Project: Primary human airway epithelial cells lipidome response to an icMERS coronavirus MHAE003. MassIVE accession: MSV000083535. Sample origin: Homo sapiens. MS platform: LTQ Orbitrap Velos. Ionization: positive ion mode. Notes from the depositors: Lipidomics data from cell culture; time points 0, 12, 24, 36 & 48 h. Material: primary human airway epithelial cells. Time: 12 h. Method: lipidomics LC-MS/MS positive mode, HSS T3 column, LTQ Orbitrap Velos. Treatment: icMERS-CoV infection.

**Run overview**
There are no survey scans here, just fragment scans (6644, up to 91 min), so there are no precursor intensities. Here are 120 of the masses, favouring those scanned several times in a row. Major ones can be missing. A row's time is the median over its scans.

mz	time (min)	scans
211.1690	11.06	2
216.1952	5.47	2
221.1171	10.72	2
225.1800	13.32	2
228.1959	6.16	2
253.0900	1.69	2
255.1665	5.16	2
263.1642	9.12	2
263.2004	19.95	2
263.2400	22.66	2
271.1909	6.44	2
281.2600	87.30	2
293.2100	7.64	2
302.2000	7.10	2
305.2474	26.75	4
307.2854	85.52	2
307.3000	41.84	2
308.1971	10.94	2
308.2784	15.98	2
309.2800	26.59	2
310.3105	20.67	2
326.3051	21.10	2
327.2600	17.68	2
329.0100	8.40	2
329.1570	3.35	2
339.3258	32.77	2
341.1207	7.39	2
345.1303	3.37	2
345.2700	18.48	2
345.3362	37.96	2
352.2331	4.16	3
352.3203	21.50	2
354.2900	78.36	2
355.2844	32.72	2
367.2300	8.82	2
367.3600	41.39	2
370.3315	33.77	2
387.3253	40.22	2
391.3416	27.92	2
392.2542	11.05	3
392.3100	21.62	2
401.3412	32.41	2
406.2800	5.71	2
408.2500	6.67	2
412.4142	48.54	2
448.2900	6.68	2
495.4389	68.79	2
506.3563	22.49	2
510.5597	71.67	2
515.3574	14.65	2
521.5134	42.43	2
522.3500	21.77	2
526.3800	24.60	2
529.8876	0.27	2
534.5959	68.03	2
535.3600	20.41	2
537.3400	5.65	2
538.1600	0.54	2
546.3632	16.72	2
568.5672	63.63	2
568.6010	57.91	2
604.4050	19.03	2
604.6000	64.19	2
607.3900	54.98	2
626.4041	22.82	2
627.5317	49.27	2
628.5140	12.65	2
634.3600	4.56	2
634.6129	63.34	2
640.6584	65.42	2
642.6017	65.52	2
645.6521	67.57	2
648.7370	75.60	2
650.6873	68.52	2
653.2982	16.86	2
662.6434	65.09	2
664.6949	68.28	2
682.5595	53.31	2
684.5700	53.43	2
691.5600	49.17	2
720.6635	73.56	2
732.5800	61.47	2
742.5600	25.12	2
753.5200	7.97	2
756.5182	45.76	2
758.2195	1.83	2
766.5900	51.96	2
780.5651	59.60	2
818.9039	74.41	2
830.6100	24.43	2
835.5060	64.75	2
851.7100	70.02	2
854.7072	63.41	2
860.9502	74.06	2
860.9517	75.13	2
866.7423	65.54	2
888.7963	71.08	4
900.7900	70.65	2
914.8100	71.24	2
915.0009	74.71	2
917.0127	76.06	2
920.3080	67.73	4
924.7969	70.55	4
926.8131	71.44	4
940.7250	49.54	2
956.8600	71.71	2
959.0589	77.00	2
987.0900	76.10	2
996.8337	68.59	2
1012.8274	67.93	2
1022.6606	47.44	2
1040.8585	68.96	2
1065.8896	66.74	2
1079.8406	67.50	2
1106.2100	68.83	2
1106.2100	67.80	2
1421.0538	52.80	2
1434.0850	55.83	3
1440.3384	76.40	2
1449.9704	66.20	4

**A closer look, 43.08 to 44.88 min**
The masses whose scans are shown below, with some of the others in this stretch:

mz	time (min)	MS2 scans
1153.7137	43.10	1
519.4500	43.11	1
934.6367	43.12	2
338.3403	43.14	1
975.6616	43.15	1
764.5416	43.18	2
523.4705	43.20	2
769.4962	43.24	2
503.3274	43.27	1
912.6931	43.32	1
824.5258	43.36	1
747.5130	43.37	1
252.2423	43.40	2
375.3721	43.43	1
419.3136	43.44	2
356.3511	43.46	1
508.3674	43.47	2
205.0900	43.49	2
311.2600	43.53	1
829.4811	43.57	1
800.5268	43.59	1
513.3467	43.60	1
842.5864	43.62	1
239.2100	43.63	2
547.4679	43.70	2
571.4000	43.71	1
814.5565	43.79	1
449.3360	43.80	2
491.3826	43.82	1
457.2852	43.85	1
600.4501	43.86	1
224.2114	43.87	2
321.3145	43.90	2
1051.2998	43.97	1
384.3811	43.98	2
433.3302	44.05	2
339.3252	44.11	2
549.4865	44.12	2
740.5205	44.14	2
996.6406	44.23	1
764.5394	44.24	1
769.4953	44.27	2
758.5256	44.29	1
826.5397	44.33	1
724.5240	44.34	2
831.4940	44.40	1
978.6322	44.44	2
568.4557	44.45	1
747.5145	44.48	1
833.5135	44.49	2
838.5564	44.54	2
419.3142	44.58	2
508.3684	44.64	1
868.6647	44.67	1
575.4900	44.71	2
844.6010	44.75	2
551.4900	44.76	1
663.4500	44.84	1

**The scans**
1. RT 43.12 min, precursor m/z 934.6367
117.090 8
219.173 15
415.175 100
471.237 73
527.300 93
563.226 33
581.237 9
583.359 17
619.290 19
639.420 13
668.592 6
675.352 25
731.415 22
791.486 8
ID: Tentatively CC(C)(C)c1cc(CCC(=O)OCC(CO)(COC(=O)CCc2cc(C(C)(C)C)c(O)c(C(C)(C)C)c2)COC(=O)CCc2cc(C(C)(C)C)c(O)c(C(C)(C)C)c2)cc(C(C)(C)C)c1O (C56H84O10, [M+NH4]+). (p = 0.68).
Structure candidates for C56H84O10 [M+NH4]+, most likely first: CC(C)(C)c1cc(CCC(=O)OCC(CO)(COC(=O)CCc2cc(C(C)(C)C)c(O)c(C(C)(C)C)c2)COC(=O)CCc2cc(C(C)(C)C)c(O)c(C(C)(C)C)c2)cc(C(C)(C)C)c1O, p=0.68; not listed, p=0.32

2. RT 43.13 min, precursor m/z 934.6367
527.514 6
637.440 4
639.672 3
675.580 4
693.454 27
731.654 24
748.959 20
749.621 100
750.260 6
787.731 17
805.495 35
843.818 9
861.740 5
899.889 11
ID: Ion formula probably C56H88NO10+. A better scan would help confirm this. (p = 0.80)

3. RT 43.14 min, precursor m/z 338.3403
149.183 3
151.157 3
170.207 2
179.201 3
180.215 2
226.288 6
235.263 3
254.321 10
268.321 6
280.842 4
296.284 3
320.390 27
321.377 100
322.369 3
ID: Ion formula probably C22H44NO+. A better scan would help confirm this. Some main peaks are unassigned, so the spectrum may be mixed.

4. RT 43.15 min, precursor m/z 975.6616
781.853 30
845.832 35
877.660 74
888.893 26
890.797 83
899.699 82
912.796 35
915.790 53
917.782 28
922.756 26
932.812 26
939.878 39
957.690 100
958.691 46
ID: Ion formula probably C58H91N2O10+. Another ion of the same compound would help confirm this. Some main peaks are unassigned, so the spectrum may be mixed.

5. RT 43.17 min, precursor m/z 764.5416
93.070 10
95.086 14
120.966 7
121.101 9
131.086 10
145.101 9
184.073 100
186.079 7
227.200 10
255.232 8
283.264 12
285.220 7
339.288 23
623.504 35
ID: Ion formula probably C40H79NO10P+. (p = 0.75) Class: Glycerophospholipids.

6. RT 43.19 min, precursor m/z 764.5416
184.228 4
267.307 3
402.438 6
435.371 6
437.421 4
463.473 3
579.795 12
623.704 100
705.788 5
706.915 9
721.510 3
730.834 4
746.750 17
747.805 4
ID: Ion formula probably C40H79NO10P+. A better scan would help confirm this. Some main peaks are unassigned, so the spectrum may be mixed.

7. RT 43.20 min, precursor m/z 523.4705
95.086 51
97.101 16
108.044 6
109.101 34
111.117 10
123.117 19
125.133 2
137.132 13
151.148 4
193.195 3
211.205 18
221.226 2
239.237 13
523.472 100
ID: Ion formula probably C33H63O4+.

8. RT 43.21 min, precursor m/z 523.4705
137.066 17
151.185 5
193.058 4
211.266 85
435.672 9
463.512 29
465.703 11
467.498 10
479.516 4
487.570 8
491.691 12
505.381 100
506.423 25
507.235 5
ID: Ion formula C33H63O4+; adduct and structure open. A better scan would help confirm this.

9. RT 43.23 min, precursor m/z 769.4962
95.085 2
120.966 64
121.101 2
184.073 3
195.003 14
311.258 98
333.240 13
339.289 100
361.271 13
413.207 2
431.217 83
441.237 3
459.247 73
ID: Ion formula probably C40H75NaO10P+. (p = 0.69) Class: Glycerophospholipids.

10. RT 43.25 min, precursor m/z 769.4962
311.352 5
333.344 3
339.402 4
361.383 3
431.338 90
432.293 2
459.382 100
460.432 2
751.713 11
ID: Ion formula probably C40H75NaO10P+. Another ion of the same compound would help confirm this. (p = 0.85)

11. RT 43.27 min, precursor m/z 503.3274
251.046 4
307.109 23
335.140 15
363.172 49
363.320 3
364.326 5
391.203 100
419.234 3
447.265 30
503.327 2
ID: Tentatively bis(2,4-ditert-butylphenyl) ethyl phosphate, CCOP(=O)(Oc1ccc(C(C)(C)C)cc1C(C)(C)C)Oc1ccc(C(C)(C)C)cc1C(C)(C)C (C30H47O4P, [M+H]+). (p = 0.65). Class: Organic phosphoric acids and derivatives.
Structure candidates for C30H47O4P [M+H]+, most likely first: bis(2,4-ditert-butylphenyl) ethyl phosphate, CCOP(=O)(Oc1ccc(C(C)(C)C)cc1C(C)(C)C)Oc1ccc(C(C)(C)C)cc1C(C)(C)C, p=0.65; not listed, p=0.35

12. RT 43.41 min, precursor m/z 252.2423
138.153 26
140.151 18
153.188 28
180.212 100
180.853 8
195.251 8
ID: Ion formula C15H30N3+; adduct and structure open. A better scan would help confirm this. Some main peaks are unassigned, so the spectrum may be mixed.

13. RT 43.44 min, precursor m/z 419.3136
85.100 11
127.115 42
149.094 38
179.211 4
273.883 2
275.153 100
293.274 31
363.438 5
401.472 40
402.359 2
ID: Ion formula C26H43O4+; adduct and structure open. A better scan would help confirm this. Some main peaks are unassigned, so the spectrum may be mixed.

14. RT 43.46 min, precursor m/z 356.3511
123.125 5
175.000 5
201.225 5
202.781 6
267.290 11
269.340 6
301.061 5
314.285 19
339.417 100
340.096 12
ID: Ion formula probably C22H46NO2+. Some main peaks are unassigned, so the spectrum may be mixed.

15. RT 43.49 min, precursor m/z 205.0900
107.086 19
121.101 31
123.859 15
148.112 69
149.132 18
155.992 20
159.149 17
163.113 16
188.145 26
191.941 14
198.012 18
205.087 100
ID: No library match. Formula: undetermined.

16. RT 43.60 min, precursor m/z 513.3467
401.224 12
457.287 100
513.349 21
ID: Ion formula probably C32H50O3P+. (p = 0.72).
Structure candidates for C32H49O3P [M+H]+, most likely first: CC(C)COp1oc2c(C(C)(C)C)cc(C(C)(C)C)cc2c2cc(C(C)(C)C)cc(C(C)(C)C)c2o1, p=0.12; CCCCOp1oc2c(C(C)(C)C)cc(C(C)(C)C)cc2c2cc(C(C)(C)C)cc(C(C)(C)C)c2o1 (in silico), p=0.08; CC(C)COp1oc2c(CC(C)C)cc(CC(C)C)cc2c2cc(CC(C)C)cc(CC(C)C)c2o1, p=0.04; not listed, p=0.76

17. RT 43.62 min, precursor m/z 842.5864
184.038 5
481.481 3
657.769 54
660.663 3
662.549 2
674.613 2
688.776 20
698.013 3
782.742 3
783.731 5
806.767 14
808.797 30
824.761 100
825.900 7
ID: Ion formula probably C46H85NO10P+. A better scan would help confirm this. Some main peaks are unassigned, so the spectrum may be mixed.

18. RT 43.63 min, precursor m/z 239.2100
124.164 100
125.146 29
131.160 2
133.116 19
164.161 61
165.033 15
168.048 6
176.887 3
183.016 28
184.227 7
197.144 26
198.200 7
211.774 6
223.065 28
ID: Ion formula C14H27N2O+; adduct and structure open. A better scan would help confirm this. Some main peaks are unassigned, so the spectrum may be mixed.

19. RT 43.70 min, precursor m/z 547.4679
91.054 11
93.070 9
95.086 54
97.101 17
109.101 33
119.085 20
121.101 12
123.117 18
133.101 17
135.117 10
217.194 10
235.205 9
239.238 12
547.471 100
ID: Ion formula probably C35H63O4+.

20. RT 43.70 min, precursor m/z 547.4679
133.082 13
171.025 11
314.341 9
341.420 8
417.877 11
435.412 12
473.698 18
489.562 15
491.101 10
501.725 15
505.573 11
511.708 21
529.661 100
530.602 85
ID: Ion formula C35H63O4+; adduct and structure open. A better scan would help confirm this.

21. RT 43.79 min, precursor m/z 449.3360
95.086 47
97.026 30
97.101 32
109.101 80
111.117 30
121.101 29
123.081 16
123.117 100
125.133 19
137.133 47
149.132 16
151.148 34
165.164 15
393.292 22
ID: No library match. Candidate ion formulas, none certain: C26H45N2O4+ 0.58. If right, neutral C26H44N2O4, [M+H]+. By mass alone: 151.148 C11H19+, 137.133 C10H17+, 123.117 C9H15+, 109.101 C8H13+, 95.086 C7H11+.

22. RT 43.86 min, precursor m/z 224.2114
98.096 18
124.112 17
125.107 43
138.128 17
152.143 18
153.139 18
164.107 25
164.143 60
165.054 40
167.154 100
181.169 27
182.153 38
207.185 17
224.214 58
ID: C13H26N3+; most likely C13H25N3 as [M+H]+. No structure assigned. A better scan would help confirm this. (p = 0.79)

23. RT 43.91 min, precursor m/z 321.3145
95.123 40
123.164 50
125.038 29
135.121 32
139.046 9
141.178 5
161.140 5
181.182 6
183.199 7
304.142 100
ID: Ion formula C22H41O+; adduct and structure open. A better scan would help confirm this. Some main peaks are unassigned, so the spectrum may be mixed.

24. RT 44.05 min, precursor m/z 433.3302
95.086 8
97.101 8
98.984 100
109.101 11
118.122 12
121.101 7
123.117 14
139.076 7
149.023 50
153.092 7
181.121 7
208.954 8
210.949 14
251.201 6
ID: Ion formula probably C27H45O4+. A better scan would help confirm this.

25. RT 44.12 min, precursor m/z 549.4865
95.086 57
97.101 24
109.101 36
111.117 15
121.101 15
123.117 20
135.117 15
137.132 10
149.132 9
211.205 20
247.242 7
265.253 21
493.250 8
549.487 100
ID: C35H65O4+; most likely C35H66O5 as [M+H-H2O]+. No structure assigned. (p = 0.89) Class: Glycerolipids.

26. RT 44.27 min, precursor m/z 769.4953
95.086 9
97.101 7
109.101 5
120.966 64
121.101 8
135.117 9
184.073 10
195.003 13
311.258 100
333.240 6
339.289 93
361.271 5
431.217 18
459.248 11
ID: Ion formula probably C40H75NaO10P+. Another ion of the same compound would help confirm this. (p = 0.69)

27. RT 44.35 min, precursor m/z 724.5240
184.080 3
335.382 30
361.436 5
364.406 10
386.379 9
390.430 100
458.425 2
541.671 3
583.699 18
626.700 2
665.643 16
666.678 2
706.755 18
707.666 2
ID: Ion formula C41H75NO7P+; adduct and structure open. A better scan would help confirm this. Some main peaks are unassigned, so the spectrum may be mixed.

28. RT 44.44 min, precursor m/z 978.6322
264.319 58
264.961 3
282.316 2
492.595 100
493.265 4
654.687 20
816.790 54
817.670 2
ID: Ion formula C50H92NO17+; adduct and structure open. A better scan would help confirm this. Some main peaks are unassigned, so the spectrum may be mixed.

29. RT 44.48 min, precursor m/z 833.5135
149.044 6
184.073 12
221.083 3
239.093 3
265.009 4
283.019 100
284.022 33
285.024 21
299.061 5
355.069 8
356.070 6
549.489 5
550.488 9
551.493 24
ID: Ion formula probably C41H79NaO13P+. (p = 0.54) Class: Glycerophospholipids.

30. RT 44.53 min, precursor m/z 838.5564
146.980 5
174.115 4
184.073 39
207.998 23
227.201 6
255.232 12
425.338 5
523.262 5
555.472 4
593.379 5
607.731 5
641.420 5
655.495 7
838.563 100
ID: Ion formula probably C46H81NO10P+. A better scan would help confirm this. (p = 0.74)

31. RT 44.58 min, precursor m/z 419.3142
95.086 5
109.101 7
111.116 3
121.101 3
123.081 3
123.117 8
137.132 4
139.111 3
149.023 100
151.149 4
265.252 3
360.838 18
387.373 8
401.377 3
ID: C26H43O4+; most likely C26H42O4 as [M+H]+. No structure assigned. (p = 0.84) Class: Benzene and substituted derivatives.

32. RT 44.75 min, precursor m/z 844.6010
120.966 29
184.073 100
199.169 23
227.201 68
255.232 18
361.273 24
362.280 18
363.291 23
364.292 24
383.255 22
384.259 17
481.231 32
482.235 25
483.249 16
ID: A weak lead: PS 40:2, C46H86NO10P, [M+H]+. (p = 0.58)

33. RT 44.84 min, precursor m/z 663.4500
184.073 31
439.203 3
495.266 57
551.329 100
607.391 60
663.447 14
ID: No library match. Candidate ion formulas, none certain: C42H64O4P+ 0.12. Losses from the precursor: C4H8 to 607.391.

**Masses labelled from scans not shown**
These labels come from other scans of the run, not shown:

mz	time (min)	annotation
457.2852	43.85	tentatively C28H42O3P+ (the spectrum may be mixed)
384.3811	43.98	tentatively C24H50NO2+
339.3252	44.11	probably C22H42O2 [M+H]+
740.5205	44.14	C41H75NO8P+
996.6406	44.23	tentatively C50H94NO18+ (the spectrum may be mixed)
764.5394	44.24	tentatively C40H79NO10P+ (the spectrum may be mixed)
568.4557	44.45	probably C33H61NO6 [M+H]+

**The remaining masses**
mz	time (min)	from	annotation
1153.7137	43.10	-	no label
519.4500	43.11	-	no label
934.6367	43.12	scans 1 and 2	tentatively CC(C)(C)c1cc(CCC(=O)OCC(CO)(COC(=O)CCc2cc(C(C)(C)C)c(O)c(C(C)(C)C)c2)COC(=O)CCc2cc(C(C)(C)C)c(O)c(C(C)(C)C)c2)cc(C(C)(C)C)c1O, C56H84O10 [M+NH4]+, usually a lab contaminant
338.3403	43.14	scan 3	tentatively C22H44NO+ (the spectrum may be mixed)
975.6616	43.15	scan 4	tentatively C58H91N2O10+ (the spectrum may be mixed)
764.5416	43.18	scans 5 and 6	tentatively C40H79NO10P+
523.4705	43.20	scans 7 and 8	tentatively C33H63O4+
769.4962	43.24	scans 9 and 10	tentatively C40H75NaO10P+
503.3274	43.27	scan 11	tentatively bis(2,4-ditert-butylphenyl) ethyl phosphate, C30H47O4P [M+H]+, usually a lab contaminant
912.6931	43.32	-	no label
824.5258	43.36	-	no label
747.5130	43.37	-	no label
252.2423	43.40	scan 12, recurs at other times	probably C15H30N3+ (the spectrum may be mixed) (perhaps background, or a peak's tail)
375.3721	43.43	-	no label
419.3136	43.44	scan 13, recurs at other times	probably C26H43O4+ (the spectrum may be mixed) (perhaps background, or a peak's tail)
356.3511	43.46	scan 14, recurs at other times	tentatively C22H46NO2+ (the spectrum may be mixed) (perhaps background, or a peak's tail)
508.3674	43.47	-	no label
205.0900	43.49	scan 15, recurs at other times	no label (perhaps background, or a peak's tail)
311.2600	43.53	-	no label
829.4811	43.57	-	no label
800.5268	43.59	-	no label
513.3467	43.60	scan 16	tentatively C32H50O3P+
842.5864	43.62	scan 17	tentatively C46H85NO10P+ (the spectrum may be mixed)
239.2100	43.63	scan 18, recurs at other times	probably C14H27N2O+ (the spectrum may be mixed) (perhaps background, or a peak's tail)
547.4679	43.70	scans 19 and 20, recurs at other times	tentatively C35H63O4+ (perhaps background, or a peak's tail)
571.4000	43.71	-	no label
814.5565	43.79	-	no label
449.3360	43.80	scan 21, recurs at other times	no label (perhaps background, or a peak's tail)
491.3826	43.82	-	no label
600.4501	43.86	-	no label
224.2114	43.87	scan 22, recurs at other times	probably C13H25N3 [M+H]+ (perhaps background, or a peak's tail)
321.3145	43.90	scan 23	probably C22H41O+ (the spectrum may be mixed)
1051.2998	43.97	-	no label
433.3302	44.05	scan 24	tentatively C27H45O4+
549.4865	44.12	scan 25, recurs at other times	probably C35H66O5 [M+H-H2O]+ (perhaps background, or a peak's tail)
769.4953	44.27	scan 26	tentatively C40H75NaO10P+
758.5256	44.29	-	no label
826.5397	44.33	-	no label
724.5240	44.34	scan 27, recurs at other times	probably C41H75NO7P+ (the spectrum may be mixed) (perhaps background, or a peak's tail)
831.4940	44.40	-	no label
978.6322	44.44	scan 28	probably C50H92NO17+ (the spectrum may be mixed)
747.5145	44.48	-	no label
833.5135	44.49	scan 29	tentatively C41H79NaO13P+
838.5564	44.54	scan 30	tentatively C46H81NO10P+
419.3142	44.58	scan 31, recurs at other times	probably C26H42O4 [M+H]+ (perhaps background, or a peak's tail)
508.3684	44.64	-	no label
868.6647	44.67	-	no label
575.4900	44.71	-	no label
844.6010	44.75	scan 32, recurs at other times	tentatively PS 40:2, C46H86NO10P [M+H]+ (perhaps background, or a peak's tail)
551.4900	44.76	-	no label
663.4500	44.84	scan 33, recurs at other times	no label (perhaps background, or a peak's tail)